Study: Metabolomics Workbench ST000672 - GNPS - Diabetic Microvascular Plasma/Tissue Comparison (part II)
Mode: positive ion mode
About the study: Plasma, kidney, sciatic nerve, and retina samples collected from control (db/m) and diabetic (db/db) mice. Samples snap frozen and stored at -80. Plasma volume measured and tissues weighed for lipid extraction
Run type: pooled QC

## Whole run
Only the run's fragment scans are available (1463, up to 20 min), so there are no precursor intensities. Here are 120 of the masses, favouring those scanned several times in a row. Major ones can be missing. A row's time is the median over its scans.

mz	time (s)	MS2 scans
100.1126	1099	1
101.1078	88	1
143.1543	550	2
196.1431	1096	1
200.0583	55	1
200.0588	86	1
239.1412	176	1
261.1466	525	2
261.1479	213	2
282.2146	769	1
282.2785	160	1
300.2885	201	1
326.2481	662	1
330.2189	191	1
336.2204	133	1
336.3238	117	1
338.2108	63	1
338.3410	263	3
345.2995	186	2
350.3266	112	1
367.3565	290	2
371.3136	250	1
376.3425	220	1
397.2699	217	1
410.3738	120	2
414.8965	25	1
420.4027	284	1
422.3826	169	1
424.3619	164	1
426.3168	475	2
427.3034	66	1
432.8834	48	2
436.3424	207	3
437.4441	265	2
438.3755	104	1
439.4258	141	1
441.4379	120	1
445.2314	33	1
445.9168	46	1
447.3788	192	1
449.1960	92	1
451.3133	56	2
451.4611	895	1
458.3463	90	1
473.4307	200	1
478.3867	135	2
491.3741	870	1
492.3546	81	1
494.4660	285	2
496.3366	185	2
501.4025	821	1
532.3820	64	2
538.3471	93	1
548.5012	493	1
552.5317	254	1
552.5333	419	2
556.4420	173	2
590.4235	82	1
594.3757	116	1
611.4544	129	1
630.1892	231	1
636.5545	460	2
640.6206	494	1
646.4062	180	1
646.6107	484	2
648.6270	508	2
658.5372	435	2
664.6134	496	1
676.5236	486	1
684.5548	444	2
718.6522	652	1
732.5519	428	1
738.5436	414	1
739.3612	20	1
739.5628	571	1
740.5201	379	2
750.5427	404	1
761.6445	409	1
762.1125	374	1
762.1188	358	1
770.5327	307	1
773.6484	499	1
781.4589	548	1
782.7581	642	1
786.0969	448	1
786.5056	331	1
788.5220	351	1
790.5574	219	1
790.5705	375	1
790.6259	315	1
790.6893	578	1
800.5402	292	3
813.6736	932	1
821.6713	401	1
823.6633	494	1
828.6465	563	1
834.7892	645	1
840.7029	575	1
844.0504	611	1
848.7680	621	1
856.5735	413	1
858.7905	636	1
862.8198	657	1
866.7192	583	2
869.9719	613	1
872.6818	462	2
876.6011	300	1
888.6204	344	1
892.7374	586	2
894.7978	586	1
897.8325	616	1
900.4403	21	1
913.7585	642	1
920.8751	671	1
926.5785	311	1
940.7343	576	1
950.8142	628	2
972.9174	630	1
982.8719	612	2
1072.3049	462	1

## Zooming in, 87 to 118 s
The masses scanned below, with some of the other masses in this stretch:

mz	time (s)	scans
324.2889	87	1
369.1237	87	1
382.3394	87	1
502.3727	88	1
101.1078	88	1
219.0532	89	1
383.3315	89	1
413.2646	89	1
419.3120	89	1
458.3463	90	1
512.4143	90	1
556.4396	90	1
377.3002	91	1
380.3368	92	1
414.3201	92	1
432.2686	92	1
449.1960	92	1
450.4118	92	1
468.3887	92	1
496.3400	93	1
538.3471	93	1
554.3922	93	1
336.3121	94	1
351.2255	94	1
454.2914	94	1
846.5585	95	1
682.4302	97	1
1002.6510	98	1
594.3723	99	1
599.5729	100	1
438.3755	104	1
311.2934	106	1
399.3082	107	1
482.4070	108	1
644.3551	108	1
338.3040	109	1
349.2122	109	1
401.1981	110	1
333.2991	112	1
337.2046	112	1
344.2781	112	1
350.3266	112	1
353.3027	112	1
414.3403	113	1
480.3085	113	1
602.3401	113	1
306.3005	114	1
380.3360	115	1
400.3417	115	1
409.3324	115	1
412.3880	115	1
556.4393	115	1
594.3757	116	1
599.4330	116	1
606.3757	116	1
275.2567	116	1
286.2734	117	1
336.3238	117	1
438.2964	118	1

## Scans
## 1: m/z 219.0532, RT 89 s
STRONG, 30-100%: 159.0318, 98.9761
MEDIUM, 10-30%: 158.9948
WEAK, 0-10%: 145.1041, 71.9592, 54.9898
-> Likely metal adduct ion.

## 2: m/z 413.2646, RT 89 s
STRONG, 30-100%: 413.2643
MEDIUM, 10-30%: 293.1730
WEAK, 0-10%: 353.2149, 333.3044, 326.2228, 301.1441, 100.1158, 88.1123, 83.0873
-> Ion formula probably C24H38NaO4+.
Peak formulas, by exact mass: 413.2643 precursor | 293.1730 C15H26NaO4+

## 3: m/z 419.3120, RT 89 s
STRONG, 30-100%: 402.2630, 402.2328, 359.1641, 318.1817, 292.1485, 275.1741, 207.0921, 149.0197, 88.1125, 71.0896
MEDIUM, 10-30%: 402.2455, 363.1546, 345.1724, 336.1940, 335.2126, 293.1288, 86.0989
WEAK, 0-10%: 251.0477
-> Ion formula probably C26H43O4+. This scan alone may not settle the call.

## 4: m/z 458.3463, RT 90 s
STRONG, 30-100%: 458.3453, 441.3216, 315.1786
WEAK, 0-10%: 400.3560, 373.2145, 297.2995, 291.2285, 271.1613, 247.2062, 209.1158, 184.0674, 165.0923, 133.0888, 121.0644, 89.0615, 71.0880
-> Ion C25H48NO6+, likely [M+NH4]+ of C25H44O6; structure open. Likely class: Benzene and substituted derivatives.
Peak formulas, by exact mass: 458.3453 precursor | 441.3216 C25H45O6+ (loss of NH3) | 315.1786 C16H27O6+ | 247.2062 C17H27O+ | 121.0644 C8H9O+
Candidates for C25H44O6 [M+NH4]+, with the chance of each: 0.50 CCCCCCC(C)(C)c1ccc(OCCOCCOCCOCCOCCO)cc1 | 0.06 CCCCCCCCCc1ccc(OCCOCCOCCOCCOCCO)cc1 | 0.04 CCC(C)CCC(CC)c1ccc(OCCOCCOCCOCCOCCO)cc1 | 0.04 CCCCCC(C)(CC)c1ccc(OCCOCCOCCOCCOCCO)cc1 | 0.36 none of these

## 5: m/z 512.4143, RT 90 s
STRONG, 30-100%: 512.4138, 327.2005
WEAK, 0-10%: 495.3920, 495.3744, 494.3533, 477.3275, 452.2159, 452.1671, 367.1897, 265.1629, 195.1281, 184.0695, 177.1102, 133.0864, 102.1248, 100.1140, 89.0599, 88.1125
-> Ion formula probably C26H58NO8+. This spectrum alone may not be enough to confirm it.
Peak formulas, by exact mass: 512.4138 precursor | 495.3920 C26H55O8+ (loss of NH3) | 327.2005 C14H31O8+ | 133.0864 C6H13O3+ | 89.0599 C4H9O2+
Candidates for C26H54O8 [M+NH4]+, with the chance of each: 0.39 Dodecylheptaglycol, CCCCCCCCCCCCOCCOCCOCCOCCOCCOCCOCCO | 0.61 none of these

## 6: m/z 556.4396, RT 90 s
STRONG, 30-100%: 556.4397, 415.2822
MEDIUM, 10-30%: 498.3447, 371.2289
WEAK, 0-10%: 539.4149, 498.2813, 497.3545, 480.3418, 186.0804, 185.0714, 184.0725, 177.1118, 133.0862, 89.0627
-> Ion formula probably C28H62NO9+.

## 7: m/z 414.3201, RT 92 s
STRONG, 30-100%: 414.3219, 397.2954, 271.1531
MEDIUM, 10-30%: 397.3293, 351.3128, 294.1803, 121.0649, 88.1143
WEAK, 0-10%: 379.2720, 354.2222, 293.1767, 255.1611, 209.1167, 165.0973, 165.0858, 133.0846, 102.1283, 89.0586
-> Tentatively CCCCCCC(C)(C)c1ccc(OCCOCCOCCOCCO)cc1 or a related isomer (C23H40O5, [M+NH4]+). This scan alone may not settle the call.
Peak formulas, by exact mass: 414.3219 precursor | 397.2954 C23H41O5+ (loss of NH3) | 271.1531 C14H23O5+ | 209.1167 C12H17O3+ | 121.0649 C8H9O+
Candidates for C23H40O5 [M+NH4]+, with the chance of each: 0.38 CCCCCCC(C)(C)c1ccc(OCCOCCOCCOCCO)cc1 | 0.12 nonoxynol 4, CCCCCCCCCc1ccc(OCCOCCOCCOCCO)cc1 | 0.03 CCCCCC(C)(CC)c1ccc(OCCOCCOCCOCCO)cc1 | 0.47 none of these

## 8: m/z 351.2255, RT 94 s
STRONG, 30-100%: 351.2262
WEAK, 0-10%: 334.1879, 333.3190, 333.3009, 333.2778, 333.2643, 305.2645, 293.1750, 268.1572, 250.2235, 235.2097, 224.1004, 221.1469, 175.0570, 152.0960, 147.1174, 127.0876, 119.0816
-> By mass alone: 147.1174 C11H15+, 127.0876 C6H11N2O+, 119.0816 C4H11N2O2+.

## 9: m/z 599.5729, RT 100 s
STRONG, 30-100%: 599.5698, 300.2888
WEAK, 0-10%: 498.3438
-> Ion formula probably C36H75N2O4+.
Peak formulas, by exact mass: 599.5698 precursor | 300.2888 C18H38NO2+

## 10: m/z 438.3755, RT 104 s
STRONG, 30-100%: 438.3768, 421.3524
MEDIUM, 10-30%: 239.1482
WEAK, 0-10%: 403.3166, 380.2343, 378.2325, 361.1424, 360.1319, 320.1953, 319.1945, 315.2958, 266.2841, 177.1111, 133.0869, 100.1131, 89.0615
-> Ion C23H52NO6+, likely [M+NH4]+ of C23H48O6; structure open. Likely class: Organooxygen compounds. This scan alone may not settle the call.
Peak formulas, by exact mass: 438.3768 precursor | 421.3524 C23H49O6+ (loss of NH3) | 239.1482 C10H23O6+

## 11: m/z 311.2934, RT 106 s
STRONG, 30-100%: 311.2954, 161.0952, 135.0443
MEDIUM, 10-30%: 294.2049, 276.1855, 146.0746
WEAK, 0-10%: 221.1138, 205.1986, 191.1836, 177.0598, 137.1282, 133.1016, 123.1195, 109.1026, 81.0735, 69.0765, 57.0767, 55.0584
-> The ion is C20H39O2+. This scan alone may not settle the call.

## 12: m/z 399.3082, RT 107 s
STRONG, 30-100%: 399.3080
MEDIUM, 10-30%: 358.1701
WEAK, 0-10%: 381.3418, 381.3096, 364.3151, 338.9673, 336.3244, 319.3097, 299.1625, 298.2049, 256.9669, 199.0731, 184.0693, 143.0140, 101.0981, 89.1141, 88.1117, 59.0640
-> Ion formula probably C21H44NaO5+. This ion alone may not settle the call.

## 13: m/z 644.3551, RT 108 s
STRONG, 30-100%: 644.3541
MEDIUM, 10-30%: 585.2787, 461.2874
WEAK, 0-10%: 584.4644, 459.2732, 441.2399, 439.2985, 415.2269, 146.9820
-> Tentatively the lipid PC 22:2;O2 (C30H56NO10P, [M+Na]+).
Peak formulas, by exact mass: 644.3541 precursor | 585.2787 C27H47NaO10P+ (loss of C3H9N) | 439.2985 C25H44O4P+

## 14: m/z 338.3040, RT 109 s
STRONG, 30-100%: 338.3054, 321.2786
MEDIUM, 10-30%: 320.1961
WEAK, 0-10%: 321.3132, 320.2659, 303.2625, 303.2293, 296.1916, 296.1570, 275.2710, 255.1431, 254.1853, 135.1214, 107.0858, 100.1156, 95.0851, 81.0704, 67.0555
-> The ion is C21H40NO2+.
Peak formulas, by exact mass: 338.3054 precursor | 321.2786 C21H37O2+ (loss of NH3) | 107.0858 C8H11+ | 95.0851 C7H11+ | 81.0704 C6H9+

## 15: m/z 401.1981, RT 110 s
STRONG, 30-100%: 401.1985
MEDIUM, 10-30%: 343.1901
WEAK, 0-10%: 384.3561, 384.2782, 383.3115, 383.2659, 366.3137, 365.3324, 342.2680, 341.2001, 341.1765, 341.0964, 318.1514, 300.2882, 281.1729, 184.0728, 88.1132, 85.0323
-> Precursor loses C2H4O2 to 341.1765.

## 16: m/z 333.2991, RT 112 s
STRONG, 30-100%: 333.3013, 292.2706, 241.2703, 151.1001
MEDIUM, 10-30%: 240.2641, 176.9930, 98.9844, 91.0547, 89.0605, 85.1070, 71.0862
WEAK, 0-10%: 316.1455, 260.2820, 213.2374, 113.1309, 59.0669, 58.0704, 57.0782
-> The ion is C19H41O4+. This ion alone may not settle the call.

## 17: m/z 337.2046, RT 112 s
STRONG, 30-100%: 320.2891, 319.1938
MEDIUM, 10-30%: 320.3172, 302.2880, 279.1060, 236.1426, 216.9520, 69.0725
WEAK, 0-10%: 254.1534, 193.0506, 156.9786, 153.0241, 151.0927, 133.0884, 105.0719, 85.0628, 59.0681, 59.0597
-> Precursor loses H2O to 319.1938. By mass alone: 59.0597 C2H7N2+.

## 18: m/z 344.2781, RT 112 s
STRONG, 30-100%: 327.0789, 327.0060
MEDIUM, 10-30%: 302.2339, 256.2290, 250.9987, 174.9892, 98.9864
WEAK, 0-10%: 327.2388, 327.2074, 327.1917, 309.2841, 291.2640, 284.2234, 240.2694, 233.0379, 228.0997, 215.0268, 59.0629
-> The ion is C19H38NO4+. Much of the strong signal is not assigned to this ion.

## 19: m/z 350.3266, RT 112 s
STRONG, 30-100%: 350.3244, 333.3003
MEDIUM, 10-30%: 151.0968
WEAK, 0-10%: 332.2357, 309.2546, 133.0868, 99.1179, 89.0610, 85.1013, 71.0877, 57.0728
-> Tentatively 2-[2-(2-tridecoxyethoxy)ethoxy]ethanol, CCCCCCCCCCCCCOCCOCCOCCO or a related isomer (C19H40O4, [M+NH4]+).
Peak formulas, by exact mass: 350.3244 precursor | 333.3003 C19H41O4+ (loss of NH3) | 151.0968 C6H15O4+
Candidates for C19H40O4 [M+NH4]+, with the chance of each: 0.35 2-[2-(2-tridecoxyethoxy)ethoxy]ethanol, CCCCCCCCCCCCCOCCOCCOCCO | 0.05 2-[2-[2-(11-methyldodecoxy)ethoxy]ethoxy]ethanol, CC(C)CCCCCCCCCCOCCOCCOCCO | 0.60 none of these

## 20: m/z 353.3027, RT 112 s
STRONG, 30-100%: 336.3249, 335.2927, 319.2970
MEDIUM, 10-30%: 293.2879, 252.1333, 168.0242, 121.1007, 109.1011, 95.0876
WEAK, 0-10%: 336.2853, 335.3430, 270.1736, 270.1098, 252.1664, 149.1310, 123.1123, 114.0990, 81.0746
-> Precursor loses H2O to 335.2927. By mass alone: 121.1007 C9H13+, 109.1011 C8H13+.

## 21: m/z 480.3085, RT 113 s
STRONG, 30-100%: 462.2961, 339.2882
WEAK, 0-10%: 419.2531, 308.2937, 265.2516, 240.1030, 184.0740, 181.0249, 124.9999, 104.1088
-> The ion is C23H47NO7P+. Likely class: Glycerophospholipids.
Peak formulas, by exact mass: 462.2961 C23H45NO6P+ (loss of H2O) | 339.2882 C21H39O3+ | 308.2937 C20H38NO+ | 184.0740 C5H15NO4P+

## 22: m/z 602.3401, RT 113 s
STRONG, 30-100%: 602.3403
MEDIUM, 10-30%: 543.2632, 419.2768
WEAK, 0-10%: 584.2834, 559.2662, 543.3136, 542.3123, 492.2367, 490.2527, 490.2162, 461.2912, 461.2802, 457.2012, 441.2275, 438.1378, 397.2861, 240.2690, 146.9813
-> Likely the lipid PC 20:1;O (C28H54NO9P, [M+Na]+).
Peak formulas, by exact mass: 602.3403 precursor | 490.2527 C21H42NNaO8P+ | 490.2162 C20H38NNaO9P+ | 461.2912 C27H41O6+ | 441.2275 C19H38O9P+ | 240.2690 C16H34N+ | 146.9813 C2H5NaO4P+

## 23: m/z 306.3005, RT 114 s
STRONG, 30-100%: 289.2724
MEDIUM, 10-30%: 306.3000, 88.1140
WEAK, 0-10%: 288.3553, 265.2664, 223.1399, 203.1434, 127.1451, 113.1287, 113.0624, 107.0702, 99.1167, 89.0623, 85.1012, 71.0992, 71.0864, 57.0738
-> By mass alone: 107.0702 C4H11O3+, 85.1012 C6H13+, 71.0864 C5H11+.

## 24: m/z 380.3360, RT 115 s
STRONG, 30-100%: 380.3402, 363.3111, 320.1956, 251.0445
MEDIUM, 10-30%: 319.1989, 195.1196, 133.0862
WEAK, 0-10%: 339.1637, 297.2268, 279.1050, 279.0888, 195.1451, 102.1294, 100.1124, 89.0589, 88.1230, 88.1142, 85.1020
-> The ion is C20H46NO5+. This scan alone may not settle the call.

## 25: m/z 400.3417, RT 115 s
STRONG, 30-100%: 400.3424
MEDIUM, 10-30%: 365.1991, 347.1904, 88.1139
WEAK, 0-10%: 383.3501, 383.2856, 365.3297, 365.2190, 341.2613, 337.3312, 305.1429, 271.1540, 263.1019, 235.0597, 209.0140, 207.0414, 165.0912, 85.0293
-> Ion formula probably C23H46NO4+.

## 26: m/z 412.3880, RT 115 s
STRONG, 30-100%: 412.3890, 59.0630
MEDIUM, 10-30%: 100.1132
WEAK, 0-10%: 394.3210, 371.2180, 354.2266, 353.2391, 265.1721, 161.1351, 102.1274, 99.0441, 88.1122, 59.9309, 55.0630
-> By mass alone: 102.1274 C6H16N+, 88.1122 C5H14N+.

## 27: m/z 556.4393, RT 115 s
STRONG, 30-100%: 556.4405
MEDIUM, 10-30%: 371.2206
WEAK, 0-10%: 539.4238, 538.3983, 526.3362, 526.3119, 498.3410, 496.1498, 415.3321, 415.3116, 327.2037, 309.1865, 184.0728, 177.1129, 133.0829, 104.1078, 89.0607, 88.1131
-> Ion formula probably C28H62NO9+. This spectrum alone may not be enough to confirm it.

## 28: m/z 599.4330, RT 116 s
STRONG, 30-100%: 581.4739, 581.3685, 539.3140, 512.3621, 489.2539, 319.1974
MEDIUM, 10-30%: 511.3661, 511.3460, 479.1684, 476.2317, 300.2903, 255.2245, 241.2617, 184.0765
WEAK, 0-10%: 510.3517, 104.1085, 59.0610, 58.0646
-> By mass alone: 59.0610 C2H7N2+, 58.0646 C3H8N+.

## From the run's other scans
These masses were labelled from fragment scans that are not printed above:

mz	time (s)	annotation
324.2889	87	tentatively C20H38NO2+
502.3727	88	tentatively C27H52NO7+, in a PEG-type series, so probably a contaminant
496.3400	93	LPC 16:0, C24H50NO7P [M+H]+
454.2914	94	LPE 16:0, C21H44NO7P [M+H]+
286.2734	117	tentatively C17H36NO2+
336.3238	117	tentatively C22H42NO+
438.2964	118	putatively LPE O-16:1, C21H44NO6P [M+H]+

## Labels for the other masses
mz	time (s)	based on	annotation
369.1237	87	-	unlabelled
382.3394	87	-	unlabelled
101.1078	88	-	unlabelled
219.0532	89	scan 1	probably a metal adduct ion
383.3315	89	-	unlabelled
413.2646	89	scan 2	tentatively C24H38NaO4+
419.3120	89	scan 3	tentatively C26H43O4+
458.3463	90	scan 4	probably C25H44O6 [M+NH4]+, in a PEG-type series, so probably a contaminant
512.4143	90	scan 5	tentatively C26H58NO8+
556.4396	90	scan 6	tentatively C28H62NO9+
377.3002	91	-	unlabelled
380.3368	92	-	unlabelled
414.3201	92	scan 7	tentatively CCCCCCC(C)(C)c1ccc(OCCOCCOCCOCCO)cc1 or an isomer, C23H40O5 [M+NH4]+, usually a lab contaminant
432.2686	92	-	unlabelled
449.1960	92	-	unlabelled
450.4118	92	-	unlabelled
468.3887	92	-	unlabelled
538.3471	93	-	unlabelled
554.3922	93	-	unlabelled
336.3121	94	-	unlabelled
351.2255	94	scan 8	unlabelled
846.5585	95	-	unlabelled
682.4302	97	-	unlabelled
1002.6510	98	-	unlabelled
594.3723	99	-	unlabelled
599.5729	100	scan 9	tentatively C36H75N2O4+
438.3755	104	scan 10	probably C23H48O6 [M+NH4]+
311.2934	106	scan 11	probably C20H39O2+
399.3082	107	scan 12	tentatively C21H44NaO5+
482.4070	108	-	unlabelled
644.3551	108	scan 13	tentatively PC 22:2;O2, C30H56NO10P [M+Na]+
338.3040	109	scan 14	C21H40NO2+
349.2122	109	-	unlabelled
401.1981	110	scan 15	unlabelled
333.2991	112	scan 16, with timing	probably [M+H]+ of the molecule that gives 350.3266 (tentatively 2-[2-(2-tridecoxyethoxy)ethoxy]ethanol or an isomer), usually a lab contaminant
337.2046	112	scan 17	unlabelled
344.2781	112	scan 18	probably C19H38NO4+ (the spectrum may be mixed)
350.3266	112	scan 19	tentatively 2-[2-(2-tridecoxyethoxy)ethoxy]ethanol or an isomer, C19H40O4 [M+NH4]+, usually a lab contaminant
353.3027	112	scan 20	unlabelled
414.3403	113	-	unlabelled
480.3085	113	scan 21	C23H47NO7P+
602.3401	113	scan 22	likely PC 20:1;O, C28H54NO9P [M+Na]+
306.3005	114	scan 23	unlabelled
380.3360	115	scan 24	probably C20H46NO5+
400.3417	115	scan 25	tentatively C23H46NO4+
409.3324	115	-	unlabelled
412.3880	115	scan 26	unlabelled
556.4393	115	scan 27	tentatively C28H62NO9+
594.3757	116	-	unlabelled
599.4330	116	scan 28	unlabelled
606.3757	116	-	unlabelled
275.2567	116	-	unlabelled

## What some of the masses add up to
- At 112 s, 2 masses probably come from one molecule, tentatively 2-[2-(2-tridecoxyethoxy)ethoxy]ethanol or an isomer (C19H40O4), usually a lab contaminant: 350.3266 [M+NH4]+ and 333.2991 [M+H]+.